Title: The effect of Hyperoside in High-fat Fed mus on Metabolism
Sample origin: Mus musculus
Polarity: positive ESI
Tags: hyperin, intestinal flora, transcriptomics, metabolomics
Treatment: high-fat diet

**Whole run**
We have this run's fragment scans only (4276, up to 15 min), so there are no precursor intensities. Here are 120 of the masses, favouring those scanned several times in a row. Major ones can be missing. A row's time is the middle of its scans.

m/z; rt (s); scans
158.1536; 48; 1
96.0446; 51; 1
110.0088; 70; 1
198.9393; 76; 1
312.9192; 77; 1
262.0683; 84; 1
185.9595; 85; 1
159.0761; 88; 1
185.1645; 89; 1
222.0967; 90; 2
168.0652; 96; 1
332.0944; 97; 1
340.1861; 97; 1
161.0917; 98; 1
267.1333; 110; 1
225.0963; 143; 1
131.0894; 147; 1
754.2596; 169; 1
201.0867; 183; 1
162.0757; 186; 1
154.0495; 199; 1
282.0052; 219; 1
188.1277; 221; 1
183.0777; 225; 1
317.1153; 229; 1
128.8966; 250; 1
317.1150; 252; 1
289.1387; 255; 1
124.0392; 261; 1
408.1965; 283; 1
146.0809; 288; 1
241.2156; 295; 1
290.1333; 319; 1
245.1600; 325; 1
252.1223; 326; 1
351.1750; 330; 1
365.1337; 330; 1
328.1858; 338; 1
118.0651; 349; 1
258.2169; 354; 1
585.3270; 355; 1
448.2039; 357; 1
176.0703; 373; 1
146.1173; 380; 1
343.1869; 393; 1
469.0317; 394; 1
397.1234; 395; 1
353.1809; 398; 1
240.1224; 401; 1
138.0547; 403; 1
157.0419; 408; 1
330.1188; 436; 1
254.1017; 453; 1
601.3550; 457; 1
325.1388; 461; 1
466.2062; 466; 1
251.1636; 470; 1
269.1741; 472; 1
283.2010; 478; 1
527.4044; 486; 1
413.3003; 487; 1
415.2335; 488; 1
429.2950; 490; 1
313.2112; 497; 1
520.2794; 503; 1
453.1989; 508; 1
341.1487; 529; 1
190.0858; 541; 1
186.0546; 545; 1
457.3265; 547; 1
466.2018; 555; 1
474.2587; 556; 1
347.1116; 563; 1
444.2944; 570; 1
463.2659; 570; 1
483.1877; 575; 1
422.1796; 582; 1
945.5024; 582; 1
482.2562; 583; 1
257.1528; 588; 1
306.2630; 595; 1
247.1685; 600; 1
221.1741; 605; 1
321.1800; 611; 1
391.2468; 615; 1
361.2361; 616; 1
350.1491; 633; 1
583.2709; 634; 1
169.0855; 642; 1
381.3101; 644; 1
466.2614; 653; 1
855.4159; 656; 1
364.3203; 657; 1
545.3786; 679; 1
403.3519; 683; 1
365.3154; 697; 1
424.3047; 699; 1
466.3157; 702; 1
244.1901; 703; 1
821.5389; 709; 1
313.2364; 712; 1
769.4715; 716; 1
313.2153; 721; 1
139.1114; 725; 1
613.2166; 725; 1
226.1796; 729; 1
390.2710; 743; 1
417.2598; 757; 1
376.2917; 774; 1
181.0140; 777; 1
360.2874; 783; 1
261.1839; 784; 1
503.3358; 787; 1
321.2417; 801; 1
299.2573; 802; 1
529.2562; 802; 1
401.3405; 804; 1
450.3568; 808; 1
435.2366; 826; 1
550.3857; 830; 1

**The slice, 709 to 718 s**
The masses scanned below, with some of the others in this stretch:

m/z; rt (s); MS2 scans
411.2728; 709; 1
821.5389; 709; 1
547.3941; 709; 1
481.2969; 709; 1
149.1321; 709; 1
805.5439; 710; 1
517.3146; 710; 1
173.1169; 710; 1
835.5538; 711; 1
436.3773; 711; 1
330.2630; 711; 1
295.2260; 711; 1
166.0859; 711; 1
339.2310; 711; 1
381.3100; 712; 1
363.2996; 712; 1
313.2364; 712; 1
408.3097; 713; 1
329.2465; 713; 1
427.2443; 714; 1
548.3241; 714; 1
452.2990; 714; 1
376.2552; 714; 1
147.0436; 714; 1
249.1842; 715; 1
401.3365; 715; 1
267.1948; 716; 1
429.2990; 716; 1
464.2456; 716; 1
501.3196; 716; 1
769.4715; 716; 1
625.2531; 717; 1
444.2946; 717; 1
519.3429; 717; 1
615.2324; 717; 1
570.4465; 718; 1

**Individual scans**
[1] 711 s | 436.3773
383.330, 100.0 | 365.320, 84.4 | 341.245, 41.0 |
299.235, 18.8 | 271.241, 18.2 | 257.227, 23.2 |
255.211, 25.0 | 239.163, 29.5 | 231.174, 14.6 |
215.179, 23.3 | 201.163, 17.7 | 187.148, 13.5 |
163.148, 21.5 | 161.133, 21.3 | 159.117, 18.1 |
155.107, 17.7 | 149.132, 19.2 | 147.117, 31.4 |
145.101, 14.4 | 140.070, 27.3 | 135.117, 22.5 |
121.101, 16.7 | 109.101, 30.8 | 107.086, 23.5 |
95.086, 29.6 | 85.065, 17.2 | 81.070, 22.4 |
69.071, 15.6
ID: Composition C27H50NO3+; not identified further. Estimated probability 1.00.
Peaks:
- 383.330 C27H43O+
- 365.320 C27H41+
- 239.163 C14H23O3+
- 231.174 C16H23O+
- 215.179 C16H23+
- 201.163 C15H21+
- 187.148 C14H19+
- 163.148 C12H19+
- 161.133 C12H17+
- 159.117 C12H15+
- 155.107 C9H15O2+
- 149.132 C11H17+
- 147.117 C11H15+
- 145.101 C11H13+
- 135.117 C10H15+
- 121.101 C9H13+
- 109.101 C8H13+
- 107.086 C8H11+
- 95.086 C7H11+
- 85.065 C5H9O+
- 81.070 C6H9+
- 69.071 C5H9+

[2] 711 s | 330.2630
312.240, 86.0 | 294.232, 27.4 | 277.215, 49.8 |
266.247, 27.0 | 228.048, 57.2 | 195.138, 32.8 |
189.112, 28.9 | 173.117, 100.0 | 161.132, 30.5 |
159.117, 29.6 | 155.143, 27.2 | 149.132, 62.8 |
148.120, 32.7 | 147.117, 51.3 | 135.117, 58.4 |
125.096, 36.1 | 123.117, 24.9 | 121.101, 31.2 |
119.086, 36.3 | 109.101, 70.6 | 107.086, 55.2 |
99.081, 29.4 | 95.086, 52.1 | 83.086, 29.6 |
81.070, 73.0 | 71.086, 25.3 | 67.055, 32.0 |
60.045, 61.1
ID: Tentative composition C18H36NO4+. Estimated probability 0.81.
Peaks:
- 277.215 C18H29O2+
- 266.247 C17H32NO+
- 189.112 C9H17O4+
- 173.117 C9H17O3+
- 161.132 C12H17+
- 159.117 C12H15+
- 155.143 C10H19O+
- 149.132 C11H17+
- 147.117 C11H15+
- 135.117 C10H15+
- 125.096 C8H13O+
- 123.117 C9H15+
- 121.101 C9H13+
- 119.086 C9H11+
- 109.101 C8H13+
- 107.086 C8H11+
- 99.081 C6H11O+
- 95.086 C7H11+
- 83.086 C6H11+
- 81.070 C6H9+
- 71.086 C5H11+
- 67.055 C5H7+
- 60.045 C2H6NO+

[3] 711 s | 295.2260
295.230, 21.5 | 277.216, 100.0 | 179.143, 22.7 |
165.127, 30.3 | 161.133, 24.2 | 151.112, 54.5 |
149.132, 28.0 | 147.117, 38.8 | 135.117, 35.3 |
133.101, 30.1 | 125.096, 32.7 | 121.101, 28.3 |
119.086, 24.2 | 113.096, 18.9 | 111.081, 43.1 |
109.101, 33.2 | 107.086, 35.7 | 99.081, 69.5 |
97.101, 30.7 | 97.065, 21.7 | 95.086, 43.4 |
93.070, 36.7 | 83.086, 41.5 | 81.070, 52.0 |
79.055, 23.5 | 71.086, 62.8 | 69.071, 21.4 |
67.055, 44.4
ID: Composition C18H31O3+; not identified further. Estimated probability 1.00.
Peaks:
- 277.216 C18H29O2+
- 179.143 C12H19O+
- 165.127 C11H17O+
- 161.133 C12H17+
- 151.112 C10H15O+
- 149.132 C11H17+
- 147.117 C11H15+
- 135.117 C10H15+
- 133.101 C10H13+
- 125.096 C8H13O+
- 121.101 C9H13+
- 119.086 C9H11+
- 113.096 C7H13O+
- 111.081 C7H11O+
- 109.101 C8H13+
- 107.086 C8H11+
- 99.081 C6H11O+
- 97.101 C7H13+
- 97.065 C6H9O+
- 95.086 C7H11+
- 93.070 C7H9+
- 83.086 C6H11+
- 81.070 C6H9+
- 79.055 C6H7+
- 71.086 C5H11+
- 69.071 C5H9+
- 67.055 C5H7+

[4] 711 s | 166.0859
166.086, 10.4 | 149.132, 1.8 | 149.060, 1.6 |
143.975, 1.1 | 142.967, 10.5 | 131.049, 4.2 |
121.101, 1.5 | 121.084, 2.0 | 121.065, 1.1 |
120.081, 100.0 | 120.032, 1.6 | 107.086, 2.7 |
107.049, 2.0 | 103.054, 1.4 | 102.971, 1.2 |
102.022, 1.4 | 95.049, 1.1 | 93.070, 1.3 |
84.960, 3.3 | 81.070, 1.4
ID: Composition C9H12NO2+; not identified further. Estimated probability 1.00. Class: Carboxylic acids and derivatives.
Peaks:
- 166.086 precursor
- 131.049 C9H7O+
- 120.081 C8H10N+

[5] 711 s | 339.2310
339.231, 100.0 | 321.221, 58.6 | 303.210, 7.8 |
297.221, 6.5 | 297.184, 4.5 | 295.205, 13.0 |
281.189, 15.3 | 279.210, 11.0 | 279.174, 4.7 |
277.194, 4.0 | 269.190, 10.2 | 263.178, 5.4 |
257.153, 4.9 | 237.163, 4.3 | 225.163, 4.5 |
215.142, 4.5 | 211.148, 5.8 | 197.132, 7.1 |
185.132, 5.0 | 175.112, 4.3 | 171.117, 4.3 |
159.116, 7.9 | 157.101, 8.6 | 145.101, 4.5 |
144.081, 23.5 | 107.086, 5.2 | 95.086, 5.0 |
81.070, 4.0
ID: Composition C23H31O2+; not identified further. Estimated probability 1.00. Class: Steroids and steroid derivatives. Possibly formed in the source.
Peaks:
- 339.231 precursor
- 321.221 C23H29O+
- 303.210 C23H27+
- 297.221 C21H29O+
- 297.184 C20H25O2+
- 295.205 C21H27O+
- 281.189 C20H25O+
- 279.210 C21H27+
- 279.174 C20H23O+
- 277.194 C21H25+
- 269.190 C19H25O+
- 257.153 C17H21O2+
- 237.163 C18H21+
- 225.163 C17H21+
- 215.142 C15H19O+
- 211.148 C16H19+
- 197.132 C15H17+
- 185.132 C14H17+
- 175.112 C12H15O+
- 171.117 C13H15+
- 159.116 C12H15+
- 157.101 C12H13+
- 145.101 C11H13+
- 107.086 C8H11+
- 95.086 C7H11+
- 81.070 C6H9+

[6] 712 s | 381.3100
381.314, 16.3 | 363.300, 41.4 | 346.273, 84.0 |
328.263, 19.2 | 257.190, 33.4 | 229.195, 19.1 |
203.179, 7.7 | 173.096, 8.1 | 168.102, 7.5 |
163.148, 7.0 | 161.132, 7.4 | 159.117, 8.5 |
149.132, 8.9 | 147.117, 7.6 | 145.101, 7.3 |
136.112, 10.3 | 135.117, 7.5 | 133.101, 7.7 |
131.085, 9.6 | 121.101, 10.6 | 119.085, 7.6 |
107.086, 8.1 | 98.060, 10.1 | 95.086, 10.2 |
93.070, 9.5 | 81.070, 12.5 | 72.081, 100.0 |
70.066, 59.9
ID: Likely formula C22H40N2O3 ([M+H]+, ion C22H41N2O3+). Estimated probability 0.87.
Peaks:
- 381.314 precursor
- 363.300 C22H39N2O2+
- 346.273 C22H36NO2+
- 328.263 C22H34NO+
- 203.179 C15H23+
- 173.096 C12H13O+
- 168.102 C9H14NO2+
- 163.148 C12H19+
- 161.132 C12H17+
- 159.117 C12H15+
- 149.132 C11H17+
- 147.117 C11H15+
- 145.101 C11H13+
- 136.112 C9H14N+
- 135.117 C10H15+
- 133.101 C10H13+
- 131.085 C10H11+
- 121.101 C9H13+
- 119.085 C9H11+
- 107.086 C8H11+
- 98.060 C5H8NO+
- 95.086 C7H11+
- 93.070 C7H9+
- 81.070 C6H9+
- 72.081 C4H10N+
- 70.066 C4H8N+
Candidates for C22H40N2O3 [M+H]+, with the chance of each:
- 0.10 CCCCCC(O)C=CC1CCC(=O)C1CCCCC(=O)NCCCCN (in silico)
- 0.90 none of these

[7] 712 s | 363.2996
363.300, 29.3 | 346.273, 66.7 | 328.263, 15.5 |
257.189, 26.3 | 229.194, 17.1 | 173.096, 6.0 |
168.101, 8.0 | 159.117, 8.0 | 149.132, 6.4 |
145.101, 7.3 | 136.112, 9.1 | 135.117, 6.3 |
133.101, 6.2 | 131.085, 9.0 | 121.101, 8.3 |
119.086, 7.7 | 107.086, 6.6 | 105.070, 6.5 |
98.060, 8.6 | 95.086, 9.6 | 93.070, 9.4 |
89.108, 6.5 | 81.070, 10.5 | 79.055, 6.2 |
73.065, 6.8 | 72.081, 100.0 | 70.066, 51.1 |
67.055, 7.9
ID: Appears at about the same time as scan 6, and together they fit one molecule, C22H40N2O3, as [M+H]+ there and [M+H-H2O]+ here. That would make the ion C22H39N2O2+.
Peaks:
- 363.300 precursor
- 346.273 C22H36NO2+
- 328.263 C22H34NO+
- 229.194 C17H25+
- 173.096 C12H13O+
- 168.101 C9H14NO2+
- 159.117 C12H15+
- 149.132 C11H17+
- 145.101 C11H13+
- 136.112 C9H14N+
- 135.117 C10H15+
- 133.101 C10H13+
- 131.085 C10H11+
- 121.101 C9H13+
- 119.086 C9H11+
- 107.086 C8H11+
- 105.070 C8H9+
- 98.060 C5H8NO+
- 95.086 C7H11+
- 93.070 C7H9+
- 89.108 C4H13N2+
- 81.070 C6H9+
- 79.055 C6H7+
- 73.065 C4H9O+
- 72.081 C4H10N+
- 70.066 C4H8N+
- 67.055 C5H7+

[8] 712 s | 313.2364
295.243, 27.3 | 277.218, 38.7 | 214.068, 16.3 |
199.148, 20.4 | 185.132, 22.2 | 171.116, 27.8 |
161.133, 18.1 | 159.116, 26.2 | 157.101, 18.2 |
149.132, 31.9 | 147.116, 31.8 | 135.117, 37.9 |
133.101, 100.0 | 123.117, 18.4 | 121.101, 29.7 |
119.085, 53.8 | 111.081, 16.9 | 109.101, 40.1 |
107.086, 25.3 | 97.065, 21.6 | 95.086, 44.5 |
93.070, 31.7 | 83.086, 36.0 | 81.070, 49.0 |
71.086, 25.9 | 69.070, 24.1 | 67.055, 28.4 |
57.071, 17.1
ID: Composition C18H33O4+; not identified further. Estimated probability 1.00.
Peaks:
- 199.148 C15H19+
- 171.116 C13H15+
- 161.133 C12H17+
- 159.116 C12H15+
- 157.101 C12H13+
- 149.132 C11H17+
- 147.116 C11H15+
- 135.117 C10H15+
- 133.101 C10H13+
- 123.117 C9H15+
- 121.101 C9H13+
- 119.085 C9H11+
- 111.081 C7H11O+
- 109.101 C8H13+
- 107.086 C8H11+
- 97.065 C6H9O+
- 95.086 C7H11+
- 93.070 C7H9+
- 83.086 C6H11+
- 81.070 C6H9+
- 71.086 C5H11+
- 69.070 C5H9+
- 67.055 C5H7+
- 57.071 C4H9+

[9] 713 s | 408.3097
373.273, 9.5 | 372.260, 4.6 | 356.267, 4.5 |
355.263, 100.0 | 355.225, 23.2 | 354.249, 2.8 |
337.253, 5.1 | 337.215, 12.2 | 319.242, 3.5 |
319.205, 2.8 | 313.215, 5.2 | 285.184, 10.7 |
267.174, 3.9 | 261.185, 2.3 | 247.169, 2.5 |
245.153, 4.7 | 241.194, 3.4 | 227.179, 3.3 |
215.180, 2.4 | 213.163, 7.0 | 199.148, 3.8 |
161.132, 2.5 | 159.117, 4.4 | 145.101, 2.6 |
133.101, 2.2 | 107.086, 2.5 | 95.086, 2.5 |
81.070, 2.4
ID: Tentatively 7alpha-hydroxy-3-oxo-5beta-cholan-24-oate, CC(CCC(=O)O)C1CCC2C3C(O)CC4CC(=O)CCC4(C)C3CCC12C or a related isomer (C24H38O4, [M+NH4]+). Estimated probability 0.66. Class: Steroids and steroid derivatives.
Peaks:
- 373.273 C24H37O3+
- 355.263 C24H35O2+
- 337.253 C24H33O+
- 313.215 C21H29O2+
- 213.163 C16H21+
- 159.117 C12H15+

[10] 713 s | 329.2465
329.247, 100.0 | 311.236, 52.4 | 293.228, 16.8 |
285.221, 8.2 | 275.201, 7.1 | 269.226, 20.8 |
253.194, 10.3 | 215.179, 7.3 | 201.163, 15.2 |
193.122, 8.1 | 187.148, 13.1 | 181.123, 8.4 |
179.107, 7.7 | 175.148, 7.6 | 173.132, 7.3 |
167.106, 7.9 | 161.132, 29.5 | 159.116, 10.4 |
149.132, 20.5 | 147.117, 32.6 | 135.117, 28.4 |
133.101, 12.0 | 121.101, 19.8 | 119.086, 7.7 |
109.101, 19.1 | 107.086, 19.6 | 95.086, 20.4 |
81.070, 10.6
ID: Composition C22H33O2+; not identified further. Estimated probability 1.00.
Peaks:
- 329.247 precursor
- 311.236 C22H31O+
- 285.221 C20H29O+
- 275.201 C18H27O2+
- 269.226 C20H29+
- 253.194 C19H25+
- 215.179 C16H23+
- 201.163 C15H21+
- 193.122 C12H17O2+
- 187.148 C14H19+
- 181.123 C11H17O2+
- 179.107 C11H15O2+
- 175.148 C13H19+
- 173.132 C13H17+
- 167.106 C10H15O2+
- 161.132 C12H17+
- 159.116 C12H15+
- 149.132 C11H17+
- 147.117 C11H15+
- 135.117 C10H15+
- 133.101 C10H13+
- 121.101 C9H13+
- 119.086 C9H11+
- 109.101 C8H13+
- 107.086 C8H11+
- 95.086 C7H11+
- 81.070 C6H9+

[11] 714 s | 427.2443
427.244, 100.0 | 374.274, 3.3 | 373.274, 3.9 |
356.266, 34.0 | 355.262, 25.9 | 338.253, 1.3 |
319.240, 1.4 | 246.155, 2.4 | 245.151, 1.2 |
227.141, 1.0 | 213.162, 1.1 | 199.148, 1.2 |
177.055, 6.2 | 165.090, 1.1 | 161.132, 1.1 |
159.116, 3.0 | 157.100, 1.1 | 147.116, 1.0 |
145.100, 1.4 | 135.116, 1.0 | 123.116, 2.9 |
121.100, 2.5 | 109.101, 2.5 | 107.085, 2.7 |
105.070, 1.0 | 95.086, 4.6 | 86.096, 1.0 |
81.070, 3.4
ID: Likely formula C24H36O5 ([M+Na]+, ion C24H36NaO5+). Estimated probability 0.79. Class: Steroids and steroid derivatives. This ion alone may not settle the call.
Peaks:
- 427.244 precursor
- 177.055 C10H9O3+
- 123.116 C9H15+
- 121.100 C9H13+
- 109.101 C8H13+
- 107.085 C8H11+
- 95.086 C7H11+
- 81.070 C6H9+

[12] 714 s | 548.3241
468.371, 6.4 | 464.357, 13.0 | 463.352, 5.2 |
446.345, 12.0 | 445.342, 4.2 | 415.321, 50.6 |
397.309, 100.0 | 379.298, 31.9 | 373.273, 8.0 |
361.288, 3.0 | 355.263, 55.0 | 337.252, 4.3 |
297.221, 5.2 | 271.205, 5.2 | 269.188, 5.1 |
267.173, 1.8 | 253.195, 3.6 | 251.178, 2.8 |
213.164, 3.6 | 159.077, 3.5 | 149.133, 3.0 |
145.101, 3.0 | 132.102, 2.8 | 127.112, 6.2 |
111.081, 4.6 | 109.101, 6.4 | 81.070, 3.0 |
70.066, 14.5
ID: Likely formula C27H46O8S ([M+NH4]+, ion C27H50NO8S+).

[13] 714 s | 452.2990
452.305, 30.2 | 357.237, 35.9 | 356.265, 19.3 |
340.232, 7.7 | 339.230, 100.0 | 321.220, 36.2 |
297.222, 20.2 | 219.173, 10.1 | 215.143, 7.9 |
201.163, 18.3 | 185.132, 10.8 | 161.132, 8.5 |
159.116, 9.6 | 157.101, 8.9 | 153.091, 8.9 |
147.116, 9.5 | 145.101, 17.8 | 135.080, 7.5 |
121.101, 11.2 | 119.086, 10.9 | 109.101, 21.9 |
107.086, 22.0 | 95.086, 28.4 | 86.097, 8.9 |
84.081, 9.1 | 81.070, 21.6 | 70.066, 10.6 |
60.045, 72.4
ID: Fragments with one fitting formula: 161.132 C12H17+, 159.116 C12H15+, 145.101 C11H13+, 135.080 C9H11O+, 121.101 C9H13+, 119.086 C9H11+, 109.101 C8H13+, 107.086 C8H11+, 95.086 C7H11+, 86.097 C5H12N+, 84.081 C5H10N+.

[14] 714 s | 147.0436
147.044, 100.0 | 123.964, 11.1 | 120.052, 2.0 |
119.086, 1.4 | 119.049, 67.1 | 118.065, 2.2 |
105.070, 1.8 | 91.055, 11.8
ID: Composition C9H7O2+; not identified further. Estimated probability 1.00.
Peaks:
- 147.044 precursor
- 119.049 C8H7O+
- 91.055 C7H7+

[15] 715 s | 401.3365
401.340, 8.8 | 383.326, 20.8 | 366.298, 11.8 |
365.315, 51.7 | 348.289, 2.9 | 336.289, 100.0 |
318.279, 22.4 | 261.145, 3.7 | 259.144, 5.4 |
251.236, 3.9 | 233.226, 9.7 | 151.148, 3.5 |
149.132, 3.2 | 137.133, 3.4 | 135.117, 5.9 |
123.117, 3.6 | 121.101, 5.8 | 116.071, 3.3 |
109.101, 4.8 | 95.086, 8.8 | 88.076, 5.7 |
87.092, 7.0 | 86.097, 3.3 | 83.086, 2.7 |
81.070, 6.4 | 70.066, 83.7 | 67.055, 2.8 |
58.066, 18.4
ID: Likely formula C22H44N2O4 ([M+H]+, ion C22H45N2O4+). Estimated probability 0.93.
Peaks:
- 401.340 precursor
- 383.326 C22H43N2O3+
- 365.315 C22H41N2O2+
- 336.289 C21H38NO2+
- 318.279 C21H36NO+
- 135.117 C10H15+
- 121.101 C9H13+
- 109.101 C8H13+
- 95.086 C7H11+
- 88.076 C4H10NO+
- 87.092 C4H11N2+
- 81.070 C6H9+
- 70.066 C4H8N+
- 58.066 C3H8N+

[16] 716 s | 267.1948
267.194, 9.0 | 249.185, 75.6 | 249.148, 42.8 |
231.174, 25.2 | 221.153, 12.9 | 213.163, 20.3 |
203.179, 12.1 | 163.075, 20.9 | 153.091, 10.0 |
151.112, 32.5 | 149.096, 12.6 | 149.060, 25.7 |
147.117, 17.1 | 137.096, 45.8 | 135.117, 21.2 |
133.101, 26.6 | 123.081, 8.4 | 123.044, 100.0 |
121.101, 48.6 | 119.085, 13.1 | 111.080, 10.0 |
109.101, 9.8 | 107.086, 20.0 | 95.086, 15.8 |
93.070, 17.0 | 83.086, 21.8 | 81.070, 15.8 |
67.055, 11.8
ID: Composition C16H27O3+; not identified further. Estimated probability 0.99.
Peaks:
- 267.194 precursor
- 249.185 C16H25O2+
- 231.174 C16H23O+
- 221.153 C14H21O2+
- 213.163 C16H21+
- 203.179 C15H23+
- 153.091 C9H13O2+
- 151.112 C10H15O+
- 149.096 C10H13O+
- 147.117 C11H15+
- 137.096 C9H13O+
- 135.117 C10H15+
- 133.101 C10H13+
- 123.081 C8H11O+
- 123.044 C7H7O2+
- 121.101 C9H13+
- 119.085 C9H11+
- 111.080 C7H11O+
- 109.101 C8H13+
- 107.086 C8H11+
- 95.086 C7H11+
- 93.070 C7H9+
- 83.086 C6H11+
- 81.070 C6H9+
- 67.055 C5H7+

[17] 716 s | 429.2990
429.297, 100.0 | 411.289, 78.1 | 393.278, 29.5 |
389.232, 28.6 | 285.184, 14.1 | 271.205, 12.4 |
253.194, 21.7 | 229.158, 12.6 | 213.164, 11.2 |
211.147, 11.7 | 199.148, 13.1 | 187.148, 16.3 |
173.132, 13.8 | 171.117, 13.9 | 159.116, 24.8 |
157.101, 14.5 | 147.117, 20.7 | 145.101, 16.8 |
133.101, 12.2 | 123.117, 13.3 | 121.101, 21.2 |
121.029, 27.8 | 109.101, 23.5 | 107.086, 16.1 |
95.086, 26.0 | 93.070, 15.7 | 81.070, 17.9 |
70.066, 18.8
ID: Losses from the precursor: H2O to 411.289. Fragments with one fitting formula: 173.132 C13H17+, 171.117 C13H15+, 159.116 C12H15+, 157.101 C12H13+, 147.117 C11H15+, 145.101 C11H13+, 133.101 C10H13+, 123.117 C9H15+, 121.101 C9H13+, 109.101 C8H13+, 107.086 C8H11+, 95.086 C7H11+, 93.070 C7H9+.

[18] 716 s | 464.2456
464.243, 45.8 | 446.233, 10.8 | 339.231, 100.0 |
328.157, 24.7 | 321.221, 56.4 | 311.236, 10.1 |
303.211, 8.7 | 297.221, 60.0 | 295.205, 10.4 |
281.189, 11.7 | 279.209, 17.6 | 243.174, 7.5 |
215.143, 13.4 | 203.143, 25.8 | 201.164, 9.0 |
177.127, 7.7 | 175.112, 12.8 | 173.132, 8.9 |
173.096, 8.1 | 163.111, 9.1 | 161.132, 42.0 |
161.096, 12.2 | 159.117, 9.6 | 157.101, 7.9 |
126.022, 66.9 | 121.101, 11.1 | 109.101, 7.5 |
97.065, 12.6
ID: Likely formula C25H37NO5S ([M+H]+, ion C25H38NO5S+). Estimated probability 0.78. Class: Steroids and steroid derivatives.
Peaks:
- 464.243 precursor
- 339.231 C23H31O2+
- 328.157 C16H26NO4S+
- 321.221 C23H29O+
- 311.236 C22H31O+
- 303.211 C23H27+
- 297.221 C21H29O+
- 295.205 C21H27O+
- 281.189 C20H25O+
- 243.174 C17H23O+
- 215.143 C15H19O+
- 203.143 C14H19O+
- 201.164 C15H21+
- 177.127 C12H17O+
- 175.112 C12H15O+
- 173.132 C13H17+
- 173.096 C12H13O+
- 163.111 C11H15O+
- 161.132 C12H17+
- 161.096 C11H13O+
- 159.117 C12H15+
- 157.101 C12H13+
- 126.022 C2H8NO3S+
- 121.101 C9H13+
- 109.101 C8H13+
- 97.065 C6H9O+
Candidates, with the chance of each:
- 0.09 CC(CC(=O)NCCS(=O)(=O)O)C1CCC2C3C=CC4=CC(=O)CCC4(C)C3CCC12C as [M+H]+ (in silico)
- 0.05 CC(CC(=O)NCCS(=O)(=O)O)C1CCC2C3C(O)CC4=CC(=O)CCC4(C)C3CCC12C as [M+H-H2O]+ (in silico)
- 0.86 none of these

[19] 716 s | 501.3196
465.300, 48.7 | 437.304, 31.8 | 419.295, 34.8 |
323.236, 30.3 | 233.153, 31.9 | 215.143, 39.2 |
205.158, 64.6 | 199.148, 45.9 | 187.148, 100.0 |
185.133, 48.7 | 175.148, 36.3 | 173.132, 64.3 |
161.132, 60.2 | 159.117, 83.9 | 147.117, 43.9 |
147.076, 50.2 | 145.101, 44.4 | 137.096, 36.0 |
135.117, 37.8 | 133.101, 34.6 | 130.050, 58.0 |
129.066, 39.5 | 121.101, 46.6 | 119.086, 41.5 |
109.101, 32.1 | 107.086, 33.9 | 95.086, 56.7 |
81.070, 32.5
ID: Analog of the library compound (CC1CCC2(C(=O)O)CCC3(C)C(=CCC4C5(C)C(O)C(O)C(O)C(C)(C)C5CCC43C)C2C1(C)O); mass difference -4.0313, -H4. So [M+H]+ of C30H44O6. The formula is firmer than the structure.
Peaks:
- 465.300 C30H41O4+
- 437.304 C29H41O3+
- 419.295 C29H39O2+
- 215.143 C15H19O+
- 205.158 C14H21O+
- 199.148 C15H19+
- 187.148 C14H19+
- 185.133 C14H17+
- 175.148 C13H19+
- 173.132 C13H17+
- 161.132 C12H17+
- 159.117 C12H15+
- 147.117 C11H15+
- 145.101 C11H13+
- 137.096 C9H13O+
- 135.117 C10H15+
- 133.101 C10H13+
- 121.101 C9H13+
- 119.086 C9H11+
- 107.086 C8H11+
- 95.086 C7H11+

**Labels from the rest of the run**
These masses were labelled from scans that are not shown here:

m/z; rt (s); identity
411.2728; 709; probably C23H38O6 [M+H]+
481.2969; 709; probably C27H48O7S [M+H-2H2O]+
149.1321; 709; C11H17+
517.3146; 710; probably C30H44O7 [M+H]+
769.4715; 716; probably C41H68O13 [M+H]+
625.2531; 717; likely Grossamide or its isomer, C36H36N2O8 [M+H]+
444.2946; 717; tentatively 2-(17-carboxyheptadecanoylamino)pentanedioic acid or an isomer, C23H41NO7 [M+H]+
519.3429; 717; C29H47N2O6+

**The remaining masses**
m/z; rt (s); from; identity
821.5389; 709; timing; probably [2M+H]+ of the molecule that gives 411.2728 (C23H38O6)
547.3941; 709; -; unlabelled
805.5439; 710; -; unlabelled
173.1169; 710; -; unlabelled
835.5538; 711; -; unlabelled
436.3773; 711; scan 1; C27H50NO3+
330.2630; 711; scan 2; tentatively C18H36NO4+
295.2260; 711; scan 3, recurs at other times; C18H31O3+ (perhaps background, or a peak's tail)
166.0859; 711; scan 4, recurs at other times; C9H12NO2+ (perhaps background, or a peak's tail)
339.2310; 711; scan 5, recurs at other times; C23H31O2+ (perhaps background, or a peak's tail)
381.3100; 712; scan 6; probably C22H40N2O3 [M+H]+
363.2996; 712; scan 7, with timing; probably [M+H-H2O]+ of the molecule that gives 381.3100 (C22H40N2O3)
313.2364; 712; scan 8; C18H33O4+
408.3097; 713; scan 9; tentatively 7alpha-hydroxy-3-oxo-5beta-cholan-24-oate or an isomer, C24H38O4 [M+NH4]+
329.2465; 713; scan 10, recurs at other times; C22H33O2+ (perhaps background, or a peak's tail)
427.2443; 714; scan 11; probably C24H36O5 [M+Na]+
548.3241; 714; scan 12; probably C27H46O8S [M+NH4]+
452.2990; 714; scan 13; unlabelled
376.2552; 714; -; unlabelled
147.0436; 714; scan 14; C9H7O2+
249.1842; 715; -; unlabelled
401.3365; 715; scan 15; probably C22H44N2O4 [M+H]+
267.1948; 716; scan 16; C16H27O3+
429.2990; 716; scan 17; unlabelled
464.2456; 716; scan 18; probably C25H37NO5S [M+H]+
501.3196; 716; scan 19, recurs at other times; probably C30H44O6 [M+H]+ (perhaps background, or a peak's tail)
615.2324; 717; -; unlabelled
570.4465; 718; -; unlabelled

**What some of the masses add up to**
- At 709 s, 2 masses probably come from one molecule, C23H38O6: 411.2728 [M+H]+ and 821.5389 [2M+H]+.
- At 712 s, 2 masses probably come from one molecule, C22H40N2O3: 381.3100 [M+H]+ and 363.2996 [M+H-H2O]+.